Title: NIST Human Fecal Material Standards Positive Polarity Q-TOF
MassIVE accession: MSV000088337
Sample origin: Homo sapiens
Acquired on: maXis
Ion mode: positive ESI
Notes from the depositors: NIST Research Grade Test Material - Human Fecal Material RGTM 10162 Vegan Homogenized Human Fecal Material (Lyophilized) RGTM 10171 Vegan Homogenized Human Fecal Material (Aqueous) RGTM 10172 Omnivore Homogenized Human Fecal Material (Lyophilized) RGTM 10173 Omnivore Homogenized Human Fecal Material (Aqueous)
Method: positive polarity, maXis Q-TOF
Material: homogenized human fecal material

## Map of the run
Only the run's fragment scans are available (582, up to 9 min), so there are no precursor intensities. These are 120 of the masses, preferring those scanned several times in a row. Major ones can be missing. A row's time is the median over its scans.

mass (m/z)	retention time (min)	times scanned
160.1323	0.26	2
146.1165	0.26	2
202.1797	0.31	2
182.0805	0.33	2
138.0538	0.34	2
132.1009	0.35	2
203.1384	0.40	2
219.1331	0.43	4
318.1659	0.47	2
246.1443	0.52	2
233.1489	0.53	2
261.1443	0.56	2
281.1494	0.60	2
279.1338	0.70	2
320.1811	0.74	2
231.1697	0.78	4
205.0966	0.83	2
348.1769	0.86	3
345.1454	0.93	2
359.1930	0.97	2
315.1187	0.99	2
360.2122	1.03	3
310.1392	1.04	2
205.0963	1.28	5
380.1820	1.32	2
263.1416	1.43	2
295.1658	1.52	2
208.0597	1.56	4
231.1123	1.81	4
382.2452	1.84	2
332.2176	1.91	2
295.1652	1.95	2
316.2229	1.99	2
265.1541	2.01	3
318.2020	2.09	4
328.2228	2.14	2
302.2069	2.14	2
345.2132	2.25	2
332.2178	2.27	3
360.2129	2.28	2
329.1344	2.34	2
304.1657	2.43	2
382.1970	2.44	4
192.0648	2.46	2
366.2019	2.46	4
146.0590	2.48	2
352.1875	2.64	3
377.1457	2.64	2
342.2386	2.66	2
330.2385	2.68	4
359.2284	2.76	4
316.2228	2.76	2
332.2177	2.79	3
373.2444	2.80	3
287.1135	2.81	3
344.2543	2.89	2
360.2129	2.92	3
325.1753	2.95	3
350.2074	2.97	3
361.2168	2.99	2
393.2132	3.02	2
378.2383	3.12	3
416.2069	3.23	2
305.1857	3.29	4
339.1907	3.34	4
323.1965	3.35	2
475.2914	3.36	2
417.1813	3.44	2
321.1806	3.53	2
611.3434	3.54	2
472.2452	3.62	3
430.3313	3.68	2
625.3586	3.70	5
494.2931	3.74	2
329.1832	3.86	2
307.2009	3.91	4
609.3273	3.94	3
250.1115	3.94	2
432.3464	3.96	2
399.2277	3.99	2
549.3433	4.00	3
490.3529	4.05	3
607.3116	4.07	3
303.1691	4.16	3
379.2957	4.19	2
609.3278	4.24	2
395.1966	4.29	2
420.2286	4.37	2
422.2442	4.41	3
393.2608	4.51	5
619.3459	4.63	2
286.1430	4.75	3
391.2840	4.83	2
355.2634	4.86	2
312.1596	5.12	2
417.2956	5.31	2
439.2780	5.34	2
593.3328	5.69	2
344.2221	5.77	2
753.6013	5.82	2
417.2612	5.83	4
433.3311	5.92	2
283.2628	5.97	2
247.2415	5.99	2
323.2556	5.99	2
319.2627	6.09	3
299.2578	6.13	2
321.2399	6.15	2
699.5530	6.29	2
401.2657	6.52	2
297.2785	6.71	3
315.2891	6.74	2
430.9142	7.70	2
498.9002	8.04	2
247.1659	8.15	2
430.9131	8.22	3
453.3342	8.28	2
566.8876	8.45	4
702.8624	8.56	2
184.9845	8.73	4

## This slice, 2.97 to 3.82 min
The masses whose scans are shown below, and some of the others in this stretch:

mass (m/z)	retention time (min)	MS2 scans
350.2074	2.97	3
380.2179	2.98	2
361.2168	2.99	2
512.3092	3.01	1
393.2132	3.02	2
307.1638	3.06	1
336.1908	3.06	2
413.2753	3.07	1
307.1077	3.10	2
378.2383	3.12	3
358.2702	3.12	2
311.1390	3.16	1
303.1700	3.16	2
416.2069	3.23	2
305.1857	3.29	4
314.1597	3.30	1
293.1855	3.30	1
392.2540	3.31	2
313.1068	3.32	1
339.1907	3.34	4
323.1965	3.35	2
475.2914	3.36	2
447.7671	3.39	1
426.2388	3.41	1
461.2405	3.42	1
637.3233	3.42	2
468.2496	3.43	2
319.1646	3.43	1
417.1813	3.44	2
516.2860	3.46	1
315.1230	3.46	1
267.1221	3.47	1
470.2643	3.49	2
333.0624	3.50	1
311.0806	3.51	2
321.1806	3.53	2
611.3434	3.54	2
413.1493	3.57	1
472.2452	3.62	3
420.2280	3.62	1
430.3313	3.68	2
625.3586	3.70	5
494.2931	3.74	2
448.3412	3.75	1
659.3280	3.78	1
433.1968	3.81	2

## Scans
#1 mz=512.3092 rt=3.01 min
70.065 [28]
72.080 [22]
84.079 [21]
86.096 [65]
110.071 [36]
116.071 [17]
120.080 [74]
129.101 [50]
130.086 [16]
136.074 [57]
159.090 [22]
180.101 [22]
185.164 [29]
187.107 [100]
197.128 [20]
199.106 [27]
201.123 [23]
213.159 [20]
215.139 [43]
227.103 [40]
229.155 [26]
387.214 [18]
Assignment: Small ions: 159.090 C10H11N2+, 86.096 C5H12N+, 84.079 C5H10N+, 72.080 C4H10N+, 70.065 C4H8N+.

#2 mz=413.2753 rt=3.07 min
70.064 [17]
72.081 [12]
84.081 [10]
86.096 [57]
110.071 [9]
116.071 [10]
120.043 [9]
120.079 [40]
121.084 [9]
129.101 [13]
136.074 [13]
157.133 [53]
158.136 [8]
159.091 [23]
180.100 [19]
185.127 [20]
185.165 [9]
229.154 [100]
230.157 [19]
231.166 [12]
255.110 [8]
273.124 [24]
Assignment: Likely formula C20H36N4O5 ([M+H]+, ion C20H37N4O5+). Likely class: Polypeptides.
Fragment ions:
70.064 C4H8N+
84.081 C5H10N+
86.096 C5H12N+
110.071 C5H8N3+
116.071 C5H10NO2+
120.043 C7H6NO+
129.101 C6H13N2O+
136.074 C8H10NO+
159.091 C10H11N2+
180.100 C10H14NO2+
185.127 C9H17N2O2+

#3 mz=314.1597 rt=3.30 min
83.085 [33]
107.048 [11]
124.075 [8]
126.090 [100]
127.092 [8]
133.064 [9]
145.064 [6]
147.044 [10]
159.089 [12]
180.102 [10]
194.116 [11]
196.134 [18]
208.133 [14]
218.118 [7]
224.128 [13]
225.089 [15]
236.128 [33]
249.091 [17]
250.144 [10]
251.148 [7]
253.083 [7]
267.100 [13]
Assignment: Small ions: 124.075 C7H10NO+, 83.085 C6H11+.

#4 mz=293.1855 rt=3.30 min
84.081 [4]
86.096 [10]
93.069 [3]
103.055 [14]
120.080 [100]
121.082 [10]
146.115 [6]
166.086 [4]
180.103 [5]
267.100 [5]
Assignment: Likely formula C16H24N2O3 ([M+H]+, ion C16H25N2O3+). Likely class: Carboxylic acids and derivatives. A better scan would help confirm this.
Fragment ions:
86.096 C5H12N+
166.086 C9H12NO2+
Possible structures for C16H24N2O3 [M+H]+ (probability):
COC(=O)C(Cc1ccccc1)NC(=O)C(N)CC(C)C, p=0.05
2-(7-aminoheptanoylamino)-3-phenylpropanoic acid, NCCCCCCC(=O)NC(Cc1ccccc1)C(=O)O, p=0.03
COC(=O)C(CC(C)C)NC(=O)C(N)Cc1ccccc1, p=0.03
other, p=0.89

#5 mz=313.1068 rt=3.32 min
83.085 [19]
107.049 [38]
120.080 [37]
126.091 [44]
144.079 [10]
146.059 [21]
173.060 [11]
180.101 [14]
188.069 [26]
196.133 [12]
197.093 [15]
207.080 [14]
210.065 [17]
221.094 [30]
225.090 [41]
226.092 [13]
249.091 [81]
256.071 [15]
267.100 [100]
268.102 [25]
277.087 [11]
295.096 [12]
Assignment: Precursor loses CH2O2 to 267.100. Small ions: 126.091 C7H12NO+, 107.049 C7H7O+, 83.085 C6H11+.

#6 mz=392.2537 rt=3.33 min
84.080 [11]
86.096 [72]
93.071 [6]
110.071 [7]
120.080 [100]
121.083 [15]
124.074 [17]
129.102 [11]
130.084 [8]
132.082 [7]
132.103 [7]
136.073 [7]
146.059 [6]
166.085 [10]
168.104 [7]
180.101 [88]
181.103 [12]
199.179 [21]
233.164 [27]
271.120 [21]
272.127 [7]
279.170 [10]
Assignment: Tentatively Leu-Ile-Phe, CCC(C)C(NC(=O)C(N)CC(C)C)C(=O)NC(Cc1ccccc1)C(=O)O or a related isomer (C21H33N3O4, [M+H]+).
Fragment ions:
84.080 C5H10N+
86.096 C5H12N+
110.071 C5H8N3+
129.102 C6H13N2O+
146.059 C9H8NO+
166.085 C9H12NO2+
180.101 C10H14NO2+
199.179 C11H23N2O+
233.164 C14H21N2O+
279.170 C18H21N3+•

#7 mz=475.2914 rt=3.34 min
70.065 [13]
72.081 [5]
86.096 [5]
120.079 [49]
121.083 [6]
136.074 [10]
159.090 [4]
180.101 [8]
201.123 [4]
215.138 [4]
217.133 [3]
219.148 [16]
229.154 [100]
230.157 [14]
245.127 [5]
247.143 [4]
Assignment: The ion is C25H39N4O5+.

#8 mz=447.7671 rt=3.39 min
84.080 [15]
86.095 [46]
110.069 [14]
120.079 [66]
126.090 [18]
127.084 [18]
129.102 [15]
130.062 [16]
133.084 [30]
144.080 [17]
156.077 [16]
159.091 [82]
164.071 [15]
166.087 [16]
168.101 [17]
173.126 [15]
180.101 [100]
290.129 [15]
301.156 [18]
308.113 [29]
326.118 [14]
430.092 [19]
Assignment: Small ions: 168.101 C9H14NO2+, 159.091 C10H11N2+, 144.080 C10H10N+, 129.102 C6H13N2O+, 86.095 C5H12N+, 84.080 C5H10N+.

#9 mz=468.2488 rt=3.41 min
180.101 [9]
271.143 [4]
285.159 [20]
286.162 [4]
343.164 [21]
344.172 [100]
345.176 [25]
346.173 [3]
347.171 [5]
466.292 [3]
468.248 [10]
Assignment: The ion is C26H34N3O5+. Possibly formed in the source.

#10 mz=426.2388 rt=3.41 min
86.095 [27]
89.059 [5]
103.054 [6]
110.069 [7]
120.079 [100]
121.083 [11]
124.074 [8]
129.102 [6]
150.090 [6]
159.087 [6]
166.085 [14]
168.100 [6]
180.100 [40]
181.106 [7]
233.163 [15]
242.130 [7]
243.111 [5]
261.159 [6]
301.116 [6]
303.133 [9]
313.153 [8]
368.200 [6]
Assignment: Tentatively Leu-Phe-Phe, CC(C)CC(N)C(=O)NC(Cc1ccccc1)C(=O)NC(Cc1ccccc1)C(=O)O or a related isomer (C24H31N3O4, [M+H]+). Likely class: Polypeptides.
Fragment ions:
86.095 C5H12N+
103.054 C8H7+
124.074 C7H10NO+
150.090 C9H12NO+
166.085 C9H12NO2+
168.100 C9H14NO2+
180.100 C10H14NO2+
233.163 C14H21N2O+
243.111 C14H15N2O2+
301.116 C16H17N2O4+
313.153 C18H21N2O3+
Possible structures for C24H31N3O4 [M+H]+ (probability):
Leu-Phe-Phe, CC(C)CC(N)C(=O)NC(Cc1ccccc1)C(=O)NC(Cc1ccccc1)C(=O)O, p=0.10
Ile-Phe-Phe, CCC(C)C(N)C(=O)NC(Cc1ccccc1)C(=O)NC(Cc1ccccc1)C(=O)O, p=0.04
other, p=0.86

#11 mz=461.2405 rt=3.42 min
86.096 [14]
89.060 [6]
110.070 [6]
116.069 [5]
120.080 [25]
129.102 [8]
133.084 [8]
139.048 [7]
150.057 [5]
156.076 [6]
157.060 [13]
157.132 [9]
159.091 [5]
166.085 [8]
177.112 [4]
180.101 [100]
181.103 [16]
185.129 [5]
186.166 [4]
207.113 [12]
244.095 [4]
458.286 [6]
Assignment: Small ions: 157.132 C8H17N2O+, 139.048 C6H7N2O2+, 129.102 C6H13N2O+, 116.069 C5H10NO2+, 110.070 C5H8N3+, 89.060 C4H9O2+, 86.096 C5H12N+.

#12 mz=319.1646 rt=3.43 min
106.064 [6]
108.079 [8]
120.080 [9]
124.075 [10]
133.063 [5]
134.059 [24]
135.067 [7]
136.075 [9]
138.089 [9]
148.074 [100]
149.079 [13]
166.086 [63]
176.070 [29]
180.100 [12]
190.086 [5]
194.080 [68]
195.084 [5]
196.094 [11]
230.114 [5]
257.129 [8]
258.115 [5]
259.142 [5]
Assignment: Likely formula C17H22N2O4 ([M+H]+, ion C17H23N2O4+).
Fragment ions:
106.064 C7H8N+
108.079 C7H10N+
124.075 C7H10NO+
133.063 C9H9O+
134.059 C8H8NO+
136.075 C8H10NO+
148.074 C9H10NO+
166.086 C9H12NO2+
176.070 C10H10NO2+
180.100 C10H14NO2+
190.086 C11H12NO2+
194.080 C10H12NO3+
259.142 C15H19N2O2+ (C2H4O2 lost)

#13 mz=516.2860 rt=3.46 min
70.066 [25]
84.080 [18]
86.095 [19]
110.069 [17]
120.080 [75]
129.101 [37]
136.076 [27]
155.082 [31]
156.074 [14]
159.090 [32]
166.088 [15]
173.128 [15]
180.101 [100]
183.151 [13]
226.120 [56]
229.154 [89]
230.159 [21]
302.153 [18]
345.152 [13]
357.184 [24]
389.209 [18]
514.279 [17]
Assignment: Small ions: 159.090 C10H11N2+, 129.101 C6H13N2O+, 84.080 C5H10N+.

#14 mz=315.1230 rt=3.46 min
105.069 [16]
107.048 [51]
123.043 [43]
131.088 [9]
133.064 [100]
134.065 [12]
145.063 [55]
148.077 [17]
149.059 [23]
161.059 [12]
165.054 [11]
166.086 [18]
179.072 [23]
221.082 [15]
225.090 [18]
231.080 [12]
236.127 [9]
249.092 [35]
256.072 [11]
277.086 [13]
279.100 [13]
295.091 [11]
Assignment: Ion formula probably C18H19O5+.
Fragment ions:
105.069 C8H9+
107.048 C7H7O+
123.043 C7H7O2+
133.064 C9H9O+
145.063 C10H9O+
149.059 C9H9O2+
165.054 C9H9O3+
225.090 C15H13O2+ (C3H6O3 lost)
256.072 C15H12O4+•
279.100 C18H15O3+ (2 H2O lost)
Possible structures for C18H18O5 [M+H]+ (probability):
6-Hydroxyenterolactone, O=C1OCC(Cc2cccc(O)c2)C1Cc1cc(O)ccc1O, p=0.05
2'-Hydroxyenterolactone, O=C1OCC(Cc2cccc(O)c2O)C1Cc1cccc(O)c1, p=0.04
7-Hydroxyenterolactone, O=C1OCC(Cc2cccc(O)c2)C1C(O)c1cccc(O)c1, p=0.03
other, p=0.88

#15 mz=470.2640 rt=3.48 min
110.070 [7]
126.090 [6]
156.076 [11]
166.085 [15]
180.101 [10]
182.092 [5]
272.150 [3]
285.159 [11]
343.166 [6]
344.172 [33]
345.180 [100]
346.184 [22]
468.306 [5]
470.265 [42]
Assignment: Small ions: 126.090 C7H12NO+, 110.070 C5H8N3+.

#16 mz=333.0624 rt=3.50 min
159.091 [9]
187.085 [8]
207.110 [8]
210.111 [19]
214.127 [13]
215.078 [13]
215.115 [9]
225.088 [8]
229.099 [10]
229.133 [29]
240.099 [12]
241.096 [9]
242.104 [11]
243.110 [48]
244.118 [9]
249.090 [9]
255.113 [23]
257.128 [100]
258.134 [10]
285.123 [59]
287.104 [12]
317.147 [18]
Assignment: The ion is C12H14N4NaO4S+. Another ion of the same compound would help confirm this. Some main peaks are unassigned, so the spectrum may be mixed.

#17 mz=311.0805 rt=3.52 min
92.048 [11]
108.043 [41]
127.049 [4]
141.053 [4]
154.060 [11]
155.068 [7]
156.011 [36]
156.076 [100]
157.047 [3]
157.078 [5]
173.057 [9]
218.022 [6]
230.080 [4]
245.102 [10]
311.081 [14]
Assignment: Likely Sulfadimethoxine, COc1cc(NS(=O)(=O)c2ccc(N)cc2)nc(OC)n1 (C12H14N4O4S, [M+H]+). Likely class: Benzene and substituted derivatives.
Fragment ions:
92.048 C6H6N+ (*c1ccc(N)cc1)
108.043 C6H6NO+
154.060 C6H8N3O2+ (*Nc1cc(OC)nc(OC)n1)
156.011 C6H6NO2S+ (*S(=O)(=O)c1ccc(N)cc1)
156.076 C6H10N3O2+ (*Nc1cc(OC)nc(OC)n1)
218.022 C6H8N3O4S+ (*S(=O)(=O)Nc1cc(OC)nc(OC)n1)
245.102 C12H13N4O2+ (H2O2S lost)
311.081 precursor
Possible structures for C12H14N4O4S [M+H]+ (probability):
Sulfadimethoxine, COc1cc(NS(=O)(=O)c2ccc(N)cc2)nc(OC)n1, p=0.79
sulphamoprine, COc1cc(OC)nc(NS(=O)(=O)c2ccc(N)cc2)n1, p=0.09
Sulfadoxine, COc1ncnc(NS(=O)(=O)c2ccc(N)cc2)c1OC, p=0.05
other, p=0.07

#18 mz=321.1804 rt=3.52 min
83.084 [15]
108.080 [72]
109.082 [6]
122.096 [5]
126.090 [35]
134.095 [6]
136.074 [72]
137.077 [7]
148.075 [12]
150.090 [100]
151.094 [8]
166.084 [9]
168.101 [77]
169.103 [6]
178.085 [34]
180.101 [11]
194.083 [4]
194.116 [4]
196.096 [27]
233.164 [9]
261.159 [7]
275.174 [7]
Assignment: Likely formula C17H24N2O4 ([M+H]+, ion C17H25N2O4+). A better scan would help confirm this.
Fragment ions:
83.084 C6H11+
108.080 C7H10N+
122.096 C8H12N+
126.090 C7H12NO+
134.095 C9H12N+
136.074 C8H10NO+
148.075 C9H10NO+
150.090 C9H12NO+
166.084 C9H12NO2+
168.101 C9H14NO2+
178.085 C10H12NO2+
180.101 C10H14NO2+
194.116 C11H16NO2+
196.096 C10H14NO3+
233.164 C14H21N2O+ (C3H4O3 lost)
275.174 C16H23N2O2+ (CH2O2 lost)

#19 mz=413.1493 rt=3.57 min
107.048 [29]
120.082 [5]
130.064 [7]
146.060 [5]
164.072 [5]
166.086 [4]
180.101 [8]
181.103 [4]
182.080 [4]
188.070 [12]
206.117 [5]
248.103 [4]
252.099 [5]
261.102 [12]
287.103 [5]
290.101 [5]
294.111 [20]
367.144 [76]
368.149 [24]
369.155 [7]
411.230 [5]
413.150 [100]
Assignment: Ranked ion formulas (unconfirmed): C22H22FN2O5+ 0.16. Small ions: 166.086 C9H12NO2+, 130.064 C9H8N+.

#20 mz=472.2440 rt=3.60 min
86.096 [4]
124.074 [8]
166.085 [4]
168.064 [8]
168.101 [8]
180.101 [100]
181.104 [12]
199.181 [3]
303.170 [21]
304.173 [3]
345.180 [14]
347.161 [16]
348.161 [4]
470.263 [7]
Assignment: Ranked ion formulas (unconfirmed): C25H34N3O6+ 0.35. Small ions: 168.101 C9H14NO2+, 168.064 C8H10NO3+.

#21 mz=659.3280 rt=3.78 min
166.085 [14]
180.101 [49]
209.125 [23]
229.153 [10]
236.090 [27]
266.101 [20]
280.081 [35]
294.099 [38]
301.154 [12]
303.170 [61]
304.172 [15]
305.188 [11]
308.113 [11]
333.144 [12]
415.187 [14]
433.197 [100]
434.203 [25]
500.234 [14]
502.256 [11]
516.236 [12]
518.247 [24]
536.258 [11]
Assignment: No annotation.

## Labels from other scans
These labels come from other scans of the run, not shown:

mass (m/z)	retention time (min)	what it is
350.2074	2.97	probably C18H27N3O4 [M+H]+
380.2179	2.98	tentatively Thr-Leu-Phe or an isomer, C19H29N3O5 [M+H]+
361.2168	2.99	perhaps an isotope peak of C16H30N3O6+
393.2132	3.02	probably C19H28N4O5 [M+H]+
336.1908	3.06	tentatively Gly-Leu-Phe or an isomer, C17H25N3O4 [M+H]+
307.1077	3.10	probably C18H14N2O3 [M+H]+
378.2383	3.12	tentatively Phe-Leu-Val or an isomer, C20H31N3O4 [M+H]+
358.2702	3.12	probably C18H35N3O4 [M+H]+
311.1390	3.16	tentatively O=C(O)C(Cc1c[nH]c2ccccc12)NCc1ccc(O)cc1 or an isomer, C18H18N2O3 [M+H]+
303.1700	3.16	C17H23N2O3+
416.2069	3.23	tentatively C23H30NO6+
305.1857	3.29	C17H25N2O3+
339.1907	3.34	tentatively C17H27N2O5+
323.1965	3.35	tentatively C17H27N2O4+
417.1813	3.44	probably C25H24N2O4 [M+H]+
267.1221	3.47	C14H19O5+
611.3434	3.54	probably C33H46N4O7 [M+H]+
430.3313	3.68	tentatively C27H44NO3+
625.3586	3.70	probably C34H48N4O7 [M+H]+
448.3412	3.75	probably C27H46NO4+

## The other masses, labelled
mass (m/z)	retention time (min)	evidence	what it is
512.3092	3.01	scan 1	unlabelled
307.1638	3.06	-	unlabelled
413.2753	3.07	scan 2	probably C20H36N4O5 [M+H]+
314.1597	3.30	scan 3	unlabelled
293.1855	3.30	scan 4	probably C16H24N2O3 [M+H]+
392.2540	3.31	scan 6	tentatively Leu-Ile-Phe or an isomer, C21H33N3O4 [M+H]+
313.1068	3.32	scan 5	unlabelled
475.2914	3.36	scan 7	probably C25H39N4O5+
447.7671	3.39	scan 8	unlabelled
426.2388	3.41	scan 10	tentatively Leu-Phe-Phe or an isomer, C24H31N3O4 [M+H]+
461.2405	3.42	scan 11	unlabelled
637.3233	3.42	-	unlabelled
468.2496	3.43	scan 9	probably C26H34N3O5+
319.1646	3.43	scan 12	probably C17H22N2O4 [M+H]+
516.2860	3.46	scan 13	unlabelled
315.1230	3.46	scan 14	tentatively C18H19O5+
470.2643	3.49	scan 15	unlabelled
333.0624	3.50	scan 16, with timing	probably [M+Na]+ of the molecule that gives 311.0806 (likely Sulfadimethoxine), often an added standard
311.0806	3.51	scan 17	likely Sulfadimethoxine, C12H14N4O4S [M+H]+, often an added standard
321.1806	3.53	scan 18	probably C17H24N2O4 [M+H]+
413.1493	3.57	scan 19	unlabelled
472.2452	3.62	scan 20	unlabelled
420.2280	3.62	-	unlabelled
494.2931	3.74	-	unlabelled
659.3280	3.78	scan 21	unlabelled
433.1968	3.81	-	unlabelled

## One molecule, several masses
- At 3.51 min, 2 masses probably come from one molecule, likely Sulfadimethoxine (C12H14N4O4S), often an added standard: 311.0806 [M+H]+ and 333.0624 [M+Na]+.